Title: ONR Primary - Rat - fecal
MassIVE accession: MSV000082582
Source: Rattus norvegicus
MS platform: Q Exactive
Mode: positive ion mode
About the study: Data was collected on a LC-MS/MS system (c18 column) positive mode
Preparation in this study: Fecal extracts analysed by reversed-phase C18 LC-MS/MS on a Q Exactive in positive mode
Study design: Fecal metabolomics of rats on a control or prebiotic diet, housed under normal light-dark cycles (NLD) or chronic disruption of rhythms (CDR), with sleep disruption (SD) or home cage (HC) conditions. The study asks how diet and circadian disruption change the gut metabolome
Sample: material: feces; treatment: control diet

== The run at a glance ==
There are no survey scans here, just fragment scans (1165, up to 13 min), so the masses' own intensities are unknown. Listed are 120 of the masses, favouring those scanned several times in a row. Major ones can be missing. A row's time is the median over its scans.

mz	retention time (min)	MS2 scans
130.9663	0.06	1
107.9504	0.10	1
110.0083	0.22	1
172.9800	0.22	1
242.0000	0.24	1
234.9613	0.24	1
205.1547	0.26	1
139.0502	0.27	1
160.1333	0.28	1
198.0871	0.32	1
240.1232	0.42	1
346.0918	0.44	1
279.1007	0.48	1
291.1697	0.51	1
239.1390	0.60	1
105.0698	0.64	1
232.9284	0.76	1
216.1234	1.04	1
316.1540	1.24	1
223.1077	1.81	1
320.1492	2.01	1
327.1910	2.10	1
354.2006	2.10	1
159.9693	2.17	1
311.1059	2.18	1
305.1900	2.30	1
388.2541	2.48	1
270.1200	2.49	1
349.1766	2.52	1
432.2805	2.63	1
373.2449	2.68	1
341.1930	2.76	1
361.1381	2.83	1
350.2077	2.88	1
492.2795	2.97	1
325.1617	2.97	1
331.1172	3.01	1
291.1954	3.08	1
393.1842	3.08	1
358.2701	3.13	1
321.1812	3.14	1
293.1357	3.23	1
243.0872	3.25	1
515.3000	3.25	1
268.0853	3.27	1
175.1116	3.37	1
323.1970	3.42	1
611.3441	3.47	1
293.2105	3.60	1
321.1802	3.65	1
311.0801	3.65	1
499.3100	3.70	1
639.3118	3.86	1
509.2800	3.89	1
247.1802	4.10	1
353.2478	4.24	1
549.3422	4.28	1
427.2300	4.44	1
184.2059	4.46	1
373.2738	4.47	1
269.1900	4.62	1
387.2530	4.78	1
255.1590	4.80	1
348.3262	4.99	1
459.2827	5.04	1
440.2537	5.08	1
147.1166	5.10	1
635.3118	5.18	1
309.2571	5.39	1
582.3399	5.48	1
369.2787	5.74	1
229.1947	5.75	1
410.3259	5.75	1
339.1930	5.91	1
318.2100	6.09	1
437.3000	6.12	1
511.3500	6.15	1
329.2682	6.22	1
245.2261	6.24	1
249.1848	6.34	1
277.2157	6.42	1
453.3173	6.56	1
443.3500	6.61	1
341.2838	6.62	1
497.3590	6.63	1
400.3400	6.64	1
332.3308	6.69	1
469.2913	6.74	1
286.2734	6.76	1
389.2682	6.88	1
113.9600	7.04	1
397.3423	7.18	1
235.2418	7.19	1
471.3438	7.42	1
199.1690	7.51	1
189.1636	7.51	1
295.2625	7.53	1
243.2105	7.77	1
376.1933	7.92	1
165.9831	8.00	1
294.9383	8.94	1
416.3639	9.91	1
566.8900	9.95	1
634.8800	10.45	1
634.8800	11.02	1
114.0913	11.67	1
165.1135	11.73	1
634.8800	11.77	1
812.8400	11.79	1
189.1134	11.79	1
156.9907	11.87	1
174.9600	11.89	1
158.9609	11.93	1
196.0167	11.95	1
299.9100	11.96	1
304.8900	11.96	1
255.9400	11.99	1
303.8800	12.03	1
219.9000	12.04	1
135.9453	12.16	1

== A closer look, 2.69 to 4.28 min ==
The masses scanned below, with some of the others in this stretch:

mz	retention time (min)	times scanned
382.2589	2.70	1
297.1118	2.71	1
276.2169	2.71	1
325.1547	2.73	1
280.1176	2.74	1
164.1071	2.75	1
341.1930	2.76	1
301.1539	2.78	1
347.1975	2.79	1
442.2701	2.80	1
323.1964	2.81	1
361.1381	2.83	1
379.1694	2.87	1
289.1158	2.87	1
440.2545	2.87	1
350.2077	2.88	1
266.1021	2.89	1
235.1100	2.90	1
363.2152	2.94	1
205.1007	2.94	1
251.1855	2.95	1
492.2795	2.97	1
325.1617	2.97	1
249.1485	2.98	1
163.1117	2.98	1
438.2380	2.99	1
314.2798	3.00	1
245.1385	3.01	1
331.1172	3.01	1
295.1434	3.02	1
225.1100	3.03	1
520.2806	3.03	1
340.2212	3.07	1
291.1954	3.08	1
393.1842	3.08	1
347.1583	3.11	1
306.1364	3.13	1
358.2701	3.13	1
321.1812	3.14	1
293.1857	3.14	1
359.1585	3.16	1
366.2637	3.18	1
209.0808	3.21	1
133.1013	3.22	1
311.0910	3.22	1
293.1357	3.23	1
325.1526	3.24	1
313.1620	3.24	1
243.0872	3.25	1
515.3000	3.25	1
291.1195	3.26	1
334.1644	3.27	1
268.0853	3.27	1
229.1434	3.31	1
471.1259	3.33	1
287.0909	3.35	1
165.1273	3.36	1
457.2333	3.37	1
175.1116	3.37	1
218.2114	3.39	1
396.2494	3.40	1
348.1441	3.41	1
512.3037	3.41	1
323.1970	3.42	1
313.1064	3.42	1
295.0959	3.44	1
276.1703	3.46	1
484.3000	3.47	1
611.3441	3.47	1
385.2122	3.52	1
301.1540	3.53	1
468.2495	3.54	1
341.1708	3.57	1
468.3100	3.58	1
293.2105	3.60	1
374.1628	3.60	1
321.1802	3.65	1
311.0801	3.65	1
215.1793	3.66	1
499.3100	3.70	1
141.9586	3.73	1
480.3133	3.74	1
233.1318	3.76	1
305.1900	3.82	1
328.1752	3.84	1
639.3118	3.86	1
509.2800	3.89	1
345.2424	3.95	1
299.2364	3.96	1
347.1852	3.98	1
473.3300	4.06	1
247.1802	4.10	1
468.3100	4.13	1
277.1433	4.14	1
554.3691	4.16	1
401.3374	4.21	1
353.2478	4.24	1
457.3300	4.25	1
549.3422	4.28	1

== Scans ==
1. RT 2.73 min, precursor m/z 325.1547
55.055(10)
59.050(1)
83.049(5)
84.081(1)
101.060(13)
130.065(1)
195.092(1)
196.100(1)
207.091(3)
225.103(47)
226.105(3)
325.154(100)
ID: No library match. Candidate ion formulas, none certain: C19H21N2O3+ 0.84. If right, neutral C19H20N2O3, [M+H]+. Under C19H21N2O3+: assigned ions: 225.103 C14H13N2O+, 207.091 C14H11N2+, 101.060 C5H9O2+, 83.049 C5H7O+, 55.055 C4H7+.

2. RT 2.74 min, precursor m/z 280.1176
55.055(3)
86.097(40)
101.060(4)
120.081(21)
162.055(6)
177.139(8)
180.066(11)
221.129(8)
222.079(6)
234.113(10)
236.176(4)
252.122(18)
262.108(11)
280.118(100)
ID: The ion is C14H18NO5+. Estimated probability 0.98.
Peaks:
- 55.055: C4H7+
- 86.097: C5H12N+
- 101.060: C5H9O2+
- 120.081: C8H10N+
- 162.055: C9H8NO2+
- 180.066: C9H10NO3+
- 234.113: C13H16NO3+ (CH2O2 lost)
- 252.122: C13H18NO4+ (CO lost)
- 262.108: C14H16NO4+ (H2O lost)
- 280.118: C14H18NO5+ (precursor)

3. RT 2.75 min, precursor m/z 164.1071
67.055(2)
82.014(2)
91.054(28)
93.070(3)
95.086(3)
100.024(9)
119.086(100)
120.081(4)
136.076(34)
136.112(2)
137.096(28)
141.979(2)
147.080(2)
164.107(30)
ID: The ion is C10H14NO+. Estimated probability 0.95.
Peaks:
- 91.054: C7H7+ (C3H7NO lost)
- 119.086: C9H11+ (CH3NO lost)
- 136.076: C8H10NO+ (C2H4 lost)
- 137.096: C9H13O+ (HCN lost)
- 164.107: C10H14NO+ (precursor)

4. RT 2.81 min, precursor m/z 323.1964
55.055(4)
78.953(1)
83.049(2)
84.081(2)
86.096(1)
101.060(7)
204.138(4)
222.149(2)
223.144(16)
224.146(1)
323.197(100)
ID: C17H27N2O4+ fits the precursor's mass; [M+H]+ of C17H26N2O4. Structure not assigned.
Peaks:
- 55.055: C4H7+
- 83.049: C5H7O+
- 84.081: C5H10N+
- 86.096: C5H12N+
- 101.060: C5H9O2+
- 204.138: C13H18NO+
- 222.149: C13H20NO2+
- 223.144: C12H19N2O2+
- 323.197: C17H27N2O4+ (precursor)

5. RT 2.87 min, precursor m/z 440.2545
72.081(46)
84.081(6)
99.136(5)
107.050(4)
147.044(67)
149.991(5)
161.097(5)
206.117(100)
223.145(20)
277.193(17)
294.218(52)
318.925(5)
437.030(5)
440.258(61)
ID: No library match. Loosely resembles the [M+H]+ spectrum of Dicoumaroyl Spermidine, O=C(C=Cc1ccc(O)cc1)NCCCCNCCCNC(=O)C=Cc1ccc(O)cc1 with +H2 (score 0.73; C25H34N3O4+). Candidate ion formulas, none certain: C25H34N3O4+ 0.87. If right, neutral C25H33N3O4, [M+H]+. Under C25H34N3O4+: assigned ions: 294.218 C16H28N3O2+, 223.145 C12H19N2O2+, 206.117 C12H16NO2+, 161.097 C11H13O+, 147.044 C9H7O2+, 107.050 C7H7O+, 84.081 C5H10N+, 72.081 C4H10N+.

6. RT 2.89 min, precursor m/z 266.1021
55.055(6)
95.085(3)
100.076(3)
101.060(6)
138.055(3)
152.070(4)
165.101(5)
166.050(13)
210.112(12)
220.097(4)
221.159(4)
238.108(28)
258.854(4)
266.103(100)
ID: The ion is C13H16NO5+. Estimated probability 0.92.
Peaks:
- 55.055: C4H7+
- 95.085: C7H11+
- 100.076: C5H10NO+
- 101.060: C5H9O2+
- 138.055: C7H8NO2+
- 152.070: C8H10NO2+
- 166.050: C8H8NO3+
- 210.112: C11H16NO3+ (C2O2 lost)
- 220.097: C12H14NO3+ (CH2O2 lost)
- 238.108: C12H16NO4+ (CO lost)
- 266.103: C13H16NO5+ (precursor)

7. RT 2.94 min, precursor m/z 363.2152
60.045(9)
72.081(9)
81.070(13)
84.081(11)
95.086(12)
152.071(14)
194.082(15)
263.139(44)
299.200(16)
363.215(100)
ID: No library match. Formula: undetermined. Precursor loses CH2O2 + H2O to 299.200. Low-mass fragments fit 152.071 C8H10NO2+, 95.086 C7H11+, 84.081 C5H10N+, 81.070 C6H9+, 72.081 C4H10N+, 60.045 C2H6NO+.

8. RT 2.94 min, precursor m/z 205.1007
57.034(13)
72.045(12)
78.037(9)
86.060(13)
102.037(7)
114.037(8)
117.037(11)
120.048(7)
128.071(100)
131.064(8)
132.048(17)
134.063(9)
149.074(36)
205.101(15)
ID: Ion C8H17N2O2S+, likely [M+H]+ of C8H16N2O2S; structure open. Estimated probability 0.95. Likely class: Carboxylic acids and derivatives.
Peaks:
- 57.034: C3H5O+
- 72.045: C3H6NO+
- 78.037: C2H8NS+
- 86.060: C4H8NO+
- 102.037: C4H8NS+
- 114.037: C5H8NS+ (C3H9NO2 lost)
- 117.037: C5H9OS+ (C3H8N2O lost)
- 120.048: C4H10NOS+ (C4H7NO lost)
- 128.071: C6H10NO2+ (C2H7NS lost)
- 131.064: C5H11N2S+ (C3H6O2 lost)
- 132.048: C5H10NOS+ (C3H7NO lost)
- 134.063: C5H12NOS+ (C3H5NO lost)
- 149.074: C5H13N2OS+ (C3H4O lost)
- 205.101: C8H17N2O2S+ (precursor)
Chance of each structure for C8H16N2O2S [M+H]+:
- CCC(=O)NCCC(=O)NCCS (in silico): 0.10
- none of these: 0.90

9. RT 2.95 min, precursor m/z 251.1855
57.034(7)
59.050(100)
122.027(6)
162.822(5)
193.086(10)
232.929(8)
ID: [M+H]+ of C12H26O5; best candidate, uncertain: Tetrapropylene glycol, CC(O)COC(C)COC(C)COC(C)CO. Estimated probability 0.50. Likely class: Organooxygen compounds.
Peaks:
- 57.034: C3H5O+
- 59.050: C3H7O+
Chance of each structure for C12H26O5 [M+H]+:
- Tetrapropylene glycol, CC(O)COC(C)COC(C)COC(C)CO: 0.50
- CC(O)COC(C)COCC(C)OCC(C)O: 0.06
- 1-[2-[2-(2-hydroxypropoxy)propoxy]propoxy]propan-2-ol, CC(O)COCC(C)OCC(C)OCC(C)O: 0.05
- CC(O)COCC(C)OC(C)COCC(C)O: 0.05
- 3-[3-[3-(3-hydroxypropoxy)propoxy]propoxy]propan-1-ol, OCCCOCCCOCCCOCCCO: 0.05
- none of these: 0.29

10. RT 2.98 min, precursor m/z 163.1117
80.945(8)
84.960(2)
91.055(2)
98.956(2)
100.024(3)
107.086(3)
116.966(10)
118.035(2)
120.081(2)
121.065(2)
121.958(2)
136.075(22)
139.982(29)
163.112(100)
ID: The ion is C11H15O+. Possibly formed in the source.

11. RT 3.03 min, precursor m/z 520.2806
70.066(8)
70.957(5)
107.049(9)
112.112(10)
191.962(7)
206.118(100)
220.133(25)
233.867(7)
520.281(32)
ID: The ion is C22H42N5O7S+. Estimated probability 0.94. Likely class: Polypeptides. A better scan would help confirm this.
Peaks:
- 70.066: C4H8N+
- 107.049: C7H7O+
- 112.112: C7H14N+
- 206.118: C12H16NO2+
- 220.133: C13H18NO2+
- 520.281: C22H42N5O7S+ (precursor)

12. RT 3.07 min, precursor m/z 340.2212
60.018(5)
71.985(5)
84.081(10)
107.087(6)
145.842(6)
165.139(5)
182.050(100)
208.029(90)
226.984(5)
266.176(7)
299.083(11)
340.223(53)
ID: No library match. Formula: undetermined. Low-mass fragments fit 165.139 C10H17N2+, 84.081 C5H10N+.

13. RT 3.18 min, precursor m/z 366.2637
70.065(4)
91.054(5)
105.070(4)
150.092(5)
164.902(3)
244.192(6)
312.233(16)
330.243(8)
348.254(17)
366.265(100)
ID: Ion C21H36NO4+, likely [M+H]+ of C21H35NO4; structure open. Estimated probability 0.76.
Peaks:
- 70.065: C4H8N+
- 91.054: C7H7+
- 105.070: C8H9+
- 150.092: C9H12NO+
- 244.192: C13H26NO3+
- 312.233: C21H30NO+ (3 H2O lost)
- 330.243: C21H32NO2+ (2 H2O lost)
- 348.254: C21H34NO3+ (H2O lost)
- 366.265: C21H36NO4+ (precursor)

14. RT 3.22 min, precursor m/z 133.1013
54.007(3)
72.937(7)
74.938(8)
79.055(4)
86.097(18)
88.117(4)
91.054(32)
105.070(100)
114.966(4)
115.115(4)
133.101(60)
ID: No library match. Formula: undetermined. Precursor loses C2H4 to 105.070, C3H6 to 91.054. Low-mass fragments fit 105.070 C8H9+, 91.054 C7H7+.

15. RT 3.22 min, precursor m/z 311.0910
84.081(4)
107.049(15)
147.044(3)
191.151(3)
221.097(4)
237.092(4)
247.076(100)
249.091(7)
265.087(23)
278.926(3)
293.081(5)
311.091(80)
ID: Ion C18H15O5+, likely [M+H]+ of C18H14O5; structure open. Estimated probability 0.94.
Peaks:
- 107.049: C7H7O+
- 237.092: C16H13O2+ (C2H2O3 lost)
- 247.076: C17H11O2+ (CH2O2 + H2O lost)
- 249.091: C17H13O2+ (CH2O3 lost)
- 293.081: C18H13O4+ (H2O lost)
- 311.091: C18H15O5+ (precursor)

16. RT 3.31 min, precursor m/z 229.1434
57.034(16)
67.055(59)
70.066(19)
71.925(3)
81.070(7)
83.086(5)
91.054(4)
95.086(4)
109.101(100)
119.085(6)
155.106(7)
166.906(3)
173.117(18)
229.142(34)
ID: Ion C12H21O4+; neutral C12H20O4, RDBE 3; structure open.
Peaks:
- 57.034: C3H5O+
- 67.055: C5H7+
- 81.070: C6H9+
- 83.086: C6H11+
- 91.054: C7H7+
- 95.086: C7H11+
- 109.101: C8H13+
- 119.085: C9H11+
- 155.106: C9H15O2+ (C3H6O2 lost)
- 173.117: C9H17O3+ (C3H4O lost)
- 229.142: C12H21O4+ (precursor)

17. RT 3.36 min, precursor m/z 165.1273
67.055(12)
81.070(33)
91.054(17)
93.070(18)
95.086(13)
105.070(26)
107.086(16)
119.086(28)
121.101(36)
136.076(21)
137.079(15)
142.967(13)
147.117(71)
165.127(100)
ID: The ion is C11H17O+. Estimated probability 1.00. Likely class: Organooxygen compounds.
Peaks:
- 67.055: C5H7+ (C6H10O lost)
- 81.070: C6H9+ (C5H8O lost)
- 91.054: C7H7+ (C4H10O lost)
- 93.070: C7H9+ (C4H8O lost)
- 95.086: C7H11+ (C4H6O lost)
- 105.070: C8H9+ (C3H8O lost)
- 107.086: C8H11+ (C3H6O lost)
- 119.086: C9H11+ (C2H6O lost)
- 121.101: C9H13+ (C2H4O lost)
- 147.117: C11H15+ (H2O lost)
- 165.127: C11H17O+ (precursor)

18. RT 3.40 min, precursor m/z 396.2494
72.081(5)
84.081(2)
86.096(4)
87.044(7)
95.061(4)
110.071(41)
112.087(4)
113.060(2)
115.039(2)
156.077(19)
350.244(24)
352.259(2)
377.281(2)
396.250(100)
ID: Ion C20H34N3O5+, likely [M+H]+ of C20H33N3O5; structure open. Estimated probability 0.94. Likely class: Carboxylic acids and derivatives.
Peaks:
- 72.081: C4H10N+
- 84.081: C5H10N+
- 86.096: C5H12N+
- 87.044: C4H7O2+
- 95.061: C5H7N2+
- 110.071: C5H8N3+
- 112.087: C5H10N3+
- 113.060: C6H9O2+
- 115.039: C5H7O3+
- 156.077: C6H10N3O2+
- 350.244: C19H32N3O3+ (CH2O2 lost)
- 352.259: C19H34N3O3+ (CO2 lost)
- 396.250: C20H34N3O5+ (precursor)
Chance of each structure for C20H33N3O5 [M+H]+:
- O=C(O)CCCCCCCCCCCCC(=O)NC(Cc1cnc[nH]1)C(=O)O (in silico): 0.20
- none of these: 0.80

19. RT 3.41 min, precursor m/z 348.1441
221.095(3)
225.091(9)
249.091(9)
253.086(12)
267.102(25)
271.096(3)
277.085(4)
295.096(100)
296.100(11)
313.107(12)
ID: The ion is C18H22NO6+. Estimated probability 0.99.
Peaks:
- 225.091: C15H13O2+
- 249.091: C17H13O2+
- 253.086: C16H13O3+
- 267.102: C17H15O3+
- 277.085: C18H13O3+
- 295.096: C18H15O4+ (2 H2O + NH3 lost)
- 313.107: C18H17O5+ (H2O + NH3 lost)

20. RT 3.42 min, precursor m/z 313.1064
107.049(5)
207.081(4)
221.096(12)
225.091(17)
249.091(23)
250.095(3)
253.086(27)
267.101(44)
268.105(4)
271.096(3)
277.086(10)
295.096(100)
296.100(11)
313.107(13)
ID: Ion C18H17O5+, likely [M+H]+ of C18H16O5; structure open. Estimated probability 0.90.
Peaks:
- 107.049: C7H7O+
- 221.096: C16H13O+ (C2H4O4 lost)
- 225.091: C15H13O2+ (C3H4O3 lost)
- 249.091: C17H13O2+ (CH2O2 + H2O lost)
- 253.086: C16H13O3+ (C2H4O2 lost)
- 267.101: C17H15O3+ (CH2O2 lost)
- 277.086: C18H13O3+ (2 H2O lost)
- 295.096: C18H15O4+ (H2O lost)
- 313.107: C18H17O5+ (precursor)

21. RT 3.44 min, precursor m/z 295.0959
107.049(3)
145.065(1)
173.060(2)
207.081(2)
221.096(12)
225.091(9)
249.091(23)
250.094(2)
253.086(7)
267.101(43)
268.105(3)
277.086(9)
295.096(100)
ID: Comes out with scan 20, and together they fit one molecule, C18H16O5, as [M+H]+ there and [M+H-H2O]+ here. So this ion is probably C18H15O4+.
Peaks:
- 107.049: C7H7O+
- 173.060: C11H9O2+
- 207.081: C15H11O+ (C3H4O3 lost)
- 221.096: C16H13O+ (C2H2O3 lost)
- 225.091: C15H13O2+ (C3H2O2 lost)
- 249.091: C17H13O2+ (CH2O2 lost)
- 253.086: C16H13O3+ (C2H2O lost)
- 267.101: C17H15O3+ (CO lost)
- 277.086: C18H13O3+ (H2O lost)
- 295.096: C18H15O4+ (precursor)

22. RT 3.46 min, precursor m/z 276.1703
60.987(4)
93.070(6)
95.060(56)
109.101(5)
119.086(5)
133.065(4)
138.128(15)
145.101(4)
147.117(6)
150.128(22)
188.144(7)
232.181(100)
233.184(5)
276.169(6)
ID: The ion is C15H22N3O2+. Estimated probability 0.95.
Peaks:
- 93.070: C7H9+
- 95.060: C5H7N2+
- 109.101: C8H13+
- 119.086: C9H11+
- 133.065: C9H9O+
- 138.128: C9H16N+
- 145.101: C11H13+
- 147.117: C11H15+
- 150.128: C10H16N+
- 188.144: C13H18N+ (C2H4N2O2 lost)
- 232.181: C14H22N3+ (CO2 lost)
- 276.169: C15H22N3O2+ (precursor)
Chance of each structure for C15H21N3O2 [M+H]+:
- CCCCCc1cccn1C(Cc1cnc[nH]1)C(=O)O (in silico): 0.12
- none of these: 0.88

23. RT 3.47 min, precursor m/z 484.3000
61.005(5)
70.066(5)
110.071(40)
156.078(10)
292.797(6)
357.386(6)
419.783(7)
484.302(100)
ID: Ion C24H42N3O7+, likely [M+H]+ of C24H41N3O7; structure open. Estimated probability 0.74. Likely class: Carboxylic acids and derivatives. A better scan would help confirm this.
Peaks:
- 70.066: C4H8N+
- 110.071: C5H8N3+
- 156.078: C6H10N3O2+
- 484.302: C24H42N3O7+ (precursor)

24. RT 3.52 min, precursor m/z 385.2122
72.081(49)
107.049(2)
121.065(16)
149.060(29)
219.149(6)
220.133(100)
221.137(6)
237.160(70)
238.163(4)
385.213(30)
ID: The ion is C22H29N2O4+. Estimated probability 0.98.
Peaks:
- 72.081: C4H10N+
- 121.065: C8H9O+
- 149.060: C9H9O2+
- 219.149: C13H19N2O+
- 220.133: C13H18NO2+
- 237.160: C13H21N2O2+
- 385.213: C22H29N2O4+ (precursor)

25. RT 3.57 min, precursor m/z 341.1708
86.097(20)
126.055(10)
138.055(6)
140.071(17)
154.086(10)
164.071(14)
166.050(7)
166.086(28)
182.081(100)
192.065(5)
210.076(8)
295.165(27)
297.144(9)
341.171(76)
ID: The ion is C16H25N2O6+. Estimated probability 0.99. Likely class: Carboxylic acids and derivatives.
Peaks:
- 86.097: C5H12N+
- 126.055: C6H8NO2+
- 138.055: C7H8NO2+
- 140.071: C7H10NO2+
- 154.086: C8H12NO2+
- 164.071: C9H10NO2+
- 166.050: C8H8NO3+
- 166.086: C9H12NO2+
- 182.081: C9H12NO3+
- 192.065: C10H10NO3+
- 210.076: C10H12NO4+
- 295.165: C15H23N2O4+ (CH2O2 lost)
- 297.144: C14H21N2O5+ (C2H4O lost)
- 341.171: C16H25N2O6+ (precursor)

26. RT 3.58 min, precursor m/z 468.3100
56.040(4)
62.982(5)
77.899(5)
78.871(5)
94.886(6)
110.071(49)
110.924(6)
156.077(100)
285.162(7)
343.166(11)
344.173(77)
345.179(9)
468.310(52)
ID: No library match. Formula: undetermined. Low-mass fragments fit 156.077 C6H10N3O2+, 110.071 C5H8N3+.

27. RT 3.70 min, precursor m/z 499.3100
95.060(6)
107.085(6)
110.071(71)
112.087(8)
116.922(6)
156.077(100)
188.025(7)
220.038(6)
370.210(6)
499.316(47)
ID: Best ion formula, uncertain: C24H43N4O7+. Estimated probability 0.76. Likely class: Carboxylic acids and derivatives.
Peaks:
- 95.060: C5H7N2+
- 107.085: C8H11+
- 110.071: C5H8N3+
- 112.087: C5H10N3+
- 156.077: C6H10N3O2+
- 499.316: C24H43N4O7+ (precursor)

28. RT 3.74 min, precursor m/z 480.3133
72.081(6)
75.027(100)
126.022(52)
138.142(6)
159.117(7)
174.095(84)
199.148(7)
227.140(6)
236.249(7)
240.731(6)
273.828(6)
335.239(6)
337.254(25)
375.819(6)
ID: [M+H]+ of C27H45NO4S; best candidate, uncertain: CSCCNC(=O)CCC(C)C1CCC2C3C(=O)CC4CC(O)CCC4(C)C3CC(O)C12C. Estimated probability 0.50.
Peaks:
- 72.081: C4H10N+
- 75.027: C3H7S+
- 126.022: C2H8NO3S+
- 159.117: C12H15+
- 174.095: C8H16NOS+
- 199.148: C15H19+
- 337.254: C24H33O+
Chance of each structure for C27H45NO4S [M+H]+:
- CSCCNC(=O)CCC(C)C1CCC2C3C(=O)CC4CC(O)CCC4(C)C3CC(O)C12C: 0.50
- none of these: 0.50

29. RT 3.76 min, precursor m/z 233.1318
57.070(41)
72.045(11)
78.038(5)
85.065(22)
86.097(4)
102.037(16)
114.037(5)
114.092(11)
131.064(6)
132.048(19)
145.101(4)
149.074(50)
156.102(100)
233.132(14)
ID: Ion C10H21N2O2S+, likely [M+H]+ of C10H20N2O2S; structure open. Estimated probability 0.99. Likely class: Carboxylic acids and derivatives.
Peaks:
- 57.070: C4H9+
- 72.045: C3H6NO+
- 78.038: C2H8NS+
- 85.065: C5H9O+
- 86.097: C5H12N+
- 102.037: C4H8NS+
- 114.037: C5H8NS+
- 114.092: C6H12NO+
- 131.064: C5H11N2S+
- 132.048: C5H10NOS+
- 149.074: C5H13N2OS+ (C5H8O lost)
- 156.102: C8H14NO2+ (C2H7NS lost)
- 233.132: C10H21N2O2S+ (precursor)
Chance of each structure for C10H20N2O2S [M+H]+:
- CCC(C)C(=O)NCCC(=O)NCCS (in silico): 0.15
- none of these: 0.85

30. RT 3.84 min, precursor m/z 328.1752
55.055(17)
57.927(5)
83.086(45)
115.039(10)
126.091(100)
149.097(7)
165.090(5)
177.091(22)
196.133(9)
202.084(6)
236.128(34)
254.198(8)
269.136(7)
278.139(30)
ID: The ion is C16H26NO6+. Estimated probability 0.96.
Peaks:
- 55.055: C4H7+
- 83.086: C6H11+
- 115.039: C5H7O3+
- 126.091: C7H12NO+
- 149.097: C10H13O+
- 165.090: C10H13O2+
- 177.091: C11H13O2+
- 196.133: C11H18NO2+
- 236.128: C13H18NO3+ (C3H8O3 lost)
- 278.139: C15H20NO4+

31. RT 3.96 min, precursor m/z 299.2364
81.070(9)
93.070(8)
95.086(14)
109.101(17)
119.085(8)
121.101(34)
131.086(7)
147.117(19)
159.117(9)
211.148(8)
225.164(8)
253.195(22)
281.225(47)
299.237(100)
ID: The ion is C21H31O+. Estimated probability 1.00.
Peaks:
- 81.070: C6H9+
- 93.070: C7H9+
- 95.086: C7H11+
- 109.101: C8H13+
- 119.085: C9H11+
- 121.101: C9H13+
- 131.086: C10H11+
- 147.117: C11H15+
- 159.117: C12H15+
- 211.148: C16H19+ (C5H12O lost)
- 225.164: C17H21+ (C4H10O lost)
- 253.195: C19H25+ (C2H6O lost)
- 299.237: C21H31O+ (precursor)
Chance of each structure for C21H32O2 [M+H-H2O]+:
- 5beta-pregnan-3,20-dione, CC(=O)C1CCC2C3CCC4CC(=O)CCC4(C)C3CCC12C: 0.24
- C=C1CCC2C3CCC4CC(C)(O)CCC4(C=O)C3CCC12C: 0.04
- none of these: 0.72

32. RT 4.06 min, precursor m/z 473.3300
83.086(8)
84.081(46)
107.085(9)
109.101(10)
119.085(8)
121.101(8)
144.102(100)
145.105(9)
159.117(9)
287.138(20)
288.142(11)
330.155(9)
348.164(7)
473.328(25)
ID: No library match. Formula: undetermined. Low-mass fragments fit 159.117 C12H15+, 144.102 C7H14NO2+, 121.101 C9H13+, 119.085 C9H11+, 109.101 C8H13+, 107.085 C8H11+, 84.081 C5H10N+, 83.086 C6H11+.

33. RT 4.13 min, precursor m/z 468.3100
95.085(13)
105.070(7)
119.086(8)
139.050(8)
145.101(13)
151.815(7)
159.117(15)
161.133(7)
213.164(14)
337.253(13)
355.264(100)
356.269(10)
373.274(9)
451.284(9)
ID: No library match. Candidate ion formulas, none certain: C29H42NO4+ 0.68. Under C29H42NO4+: assigned product ions: 451.284 C29H39O4+, 373.274 C24H37O3+, 355.264 C24H35O2+, 337.253 C24H33O+, 213.164 C16H21+, 161.133 C12H17+, 159.117 C12H15+, 145.101 C11H13+, 119.086 C9H11+, 105.070 C8H9+, 95.085 C7H11+.

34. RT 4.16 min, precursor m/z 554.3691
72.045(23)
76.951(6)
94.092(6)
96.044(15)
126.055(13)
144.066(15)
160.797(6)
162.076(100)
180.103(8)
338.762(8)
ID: Ion C30H52NO8+, likely [M+H]+ of C30H51NO8; structure open. Estimated probability 0.89. Likely class: Steroids and steroid derivatives.
Peaks:
- 72.045: C3H6NO+
- 96.044: C5H6NO+
- 126.055: C6H8NO2+
- 144.066: C6H10NO3+
- 162.076: C6H12NO4+

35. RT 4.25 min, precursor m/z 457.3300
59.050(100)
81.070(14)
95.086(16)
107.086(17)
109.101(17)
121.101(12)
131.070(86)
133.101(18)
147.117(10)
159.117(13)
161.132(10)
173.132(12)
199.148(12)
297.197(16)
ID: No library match. Candidate ion formulas, none certain: C29H45O4+ 0.56. Under C29H45O4+: assigned product ions: 199.148 C15H19+, 173.132 C13H17+, 161.132 C12H17+, 159.117 C12H15+, 147.117 C11H15+, 133.101 C10H13+, 131.070 C6H11O3+, 121.101 C9H13+, 109.101 C8H13+, 107.086 C8H11+, 95.086 C7H11+, 81.070 C6H9+, 59.050 C3H7O+.

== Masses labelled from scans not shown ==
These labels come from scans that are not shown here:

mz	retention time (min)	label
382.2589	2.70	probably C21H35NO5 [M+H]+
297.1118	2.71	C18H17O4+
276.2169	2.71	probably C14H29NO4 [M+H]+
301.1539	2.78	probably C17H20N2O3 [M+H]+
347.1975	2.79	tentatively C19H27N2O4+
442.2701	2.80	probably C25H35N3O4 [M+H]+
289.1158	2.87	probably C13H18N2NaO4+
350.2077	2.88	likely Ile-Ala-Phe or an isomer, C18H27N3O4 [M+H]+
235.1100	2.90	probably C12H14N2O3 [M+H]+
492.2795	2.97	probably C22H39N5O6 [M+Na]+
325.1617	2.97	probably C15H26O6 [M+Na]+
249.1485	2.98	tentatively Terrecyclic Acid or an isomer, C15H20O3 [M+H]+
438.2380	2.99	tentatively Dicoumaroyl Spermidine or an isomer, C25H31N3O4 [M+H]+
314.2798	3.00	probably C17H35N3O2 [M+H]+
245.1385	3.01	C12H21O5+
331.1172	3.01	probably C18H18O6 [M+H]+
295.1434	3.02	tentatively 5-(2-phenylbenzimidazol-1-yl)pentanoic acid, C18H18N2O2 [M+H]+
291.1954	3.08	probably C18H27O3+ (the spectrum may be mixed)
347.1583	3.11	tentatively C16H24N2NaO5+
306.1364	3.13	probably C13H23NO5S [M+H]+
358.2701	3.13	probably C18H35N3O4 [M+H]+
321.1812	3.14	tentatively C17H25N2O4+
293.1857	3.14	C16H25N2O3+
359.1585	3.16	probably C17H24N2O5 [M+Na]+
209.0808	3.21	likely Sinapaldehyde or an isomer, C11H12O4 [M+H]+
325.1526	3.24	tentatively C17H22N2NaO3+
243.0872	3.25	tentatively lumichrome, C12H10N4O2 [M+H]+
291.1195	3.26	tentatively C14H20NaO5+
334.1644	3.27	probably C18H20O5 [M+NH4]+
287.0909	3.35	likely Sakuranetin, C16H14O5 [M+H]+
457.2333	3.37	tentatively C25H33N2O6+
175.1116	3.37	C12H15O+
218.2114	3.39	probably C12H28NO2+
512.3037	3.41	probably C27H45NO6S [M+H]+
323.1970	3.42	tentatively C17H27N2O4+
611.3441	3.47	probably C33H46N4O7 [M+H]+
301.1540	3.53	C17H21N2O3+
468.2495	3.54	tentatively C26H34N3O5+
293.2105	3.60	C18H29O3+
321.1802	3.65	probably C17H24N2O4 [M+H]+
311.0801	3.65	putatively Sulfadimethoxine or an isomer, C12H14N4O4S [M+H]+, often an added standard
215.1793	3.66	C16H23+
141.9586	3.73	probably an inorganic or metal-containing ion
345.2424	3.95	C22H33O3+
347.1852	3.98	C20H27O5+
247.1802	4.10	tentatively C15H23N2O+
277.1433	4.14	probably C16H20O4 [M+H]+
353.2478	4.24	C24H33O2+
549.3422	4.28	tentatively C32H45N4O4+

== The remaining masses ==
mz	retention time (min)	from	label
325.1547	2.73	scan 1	unknown
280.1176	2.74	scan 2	C14H18NO5+
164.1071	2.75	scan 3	C10H14NO+
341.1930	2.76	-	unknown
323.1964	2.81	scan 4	probably C17H26N2O4 [M+H]+
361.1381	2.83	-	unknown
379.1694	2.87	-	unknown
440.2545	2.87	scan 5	unknown
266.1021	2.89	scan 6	C13H16NO5+
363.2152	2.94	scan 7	unknown
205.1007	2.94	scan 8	probably C8H16N2O2S [M+H]+
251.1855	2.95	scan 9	tentatively Tetrapropylene glycol, C12H26O5 [M+H]+, usually a lab contaminant
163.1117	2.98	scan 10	probably C11H15O+
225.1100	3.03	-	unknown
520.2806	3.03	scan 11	probably C22H42N5O7S+
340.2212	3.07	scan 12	unknown
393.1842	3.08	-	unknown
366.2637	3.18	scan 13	probably C21H35NO4 [M+H]+
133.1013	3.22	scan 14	unknown
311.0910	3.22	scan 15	probably C18H14O5 [M+H]+
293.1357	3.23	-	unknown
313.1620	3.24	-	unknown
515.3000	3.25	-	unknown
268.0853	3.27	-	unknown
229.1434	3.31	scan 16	C12H21O4+
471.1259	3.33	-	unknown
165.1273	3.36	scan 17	C11H17O+
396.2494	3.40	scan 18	probably C20H33N3O5 [M+H]+
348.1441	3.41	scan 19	C18H22NO6+
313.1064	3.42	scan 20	probably C18H16O5 [M+H]+
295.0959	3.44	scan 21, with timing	probably [M+H-H2O]+ of the molecule that gives 313.1064 (C18H16O5)
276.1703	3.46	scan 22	C15H22N3O2+
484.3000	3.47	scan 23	probably C24H41N3O7 [M+H]+
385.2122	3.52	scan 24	C22H29N2O4+
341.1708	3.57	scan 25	C16H25N2O6+
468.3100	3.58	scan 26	unknown
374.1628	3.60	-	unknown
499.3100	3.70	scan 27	tentatively C24H43N4O7+
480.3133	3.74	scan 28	tentatively CSCCNC(=O)CCC(C)C1CCC2C3C(=O)CC4CC(O)CCC4(C)C3CC(O)C12C, C27H45NO4S [M+H]+
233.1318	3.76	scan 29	probably C10H20N2O2S [M+H]+
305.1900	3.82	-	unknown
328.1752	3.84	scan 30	C16H26NO6+
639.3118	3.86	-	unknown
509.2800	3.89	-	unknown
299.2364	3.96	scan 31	C21H31O+
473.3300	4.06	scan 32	unknown
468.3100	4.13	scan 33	unknown
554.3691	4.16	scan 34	probably C30H51NO8 [M+H]+
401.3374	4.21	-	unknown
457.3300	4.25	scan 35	unknown

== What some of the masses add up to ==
- At 3.42 min, 2 masses probably come from one molecule, C18H16O5: 313.1064 [M+H]+ and 295.0959 [M+H-H2O]+.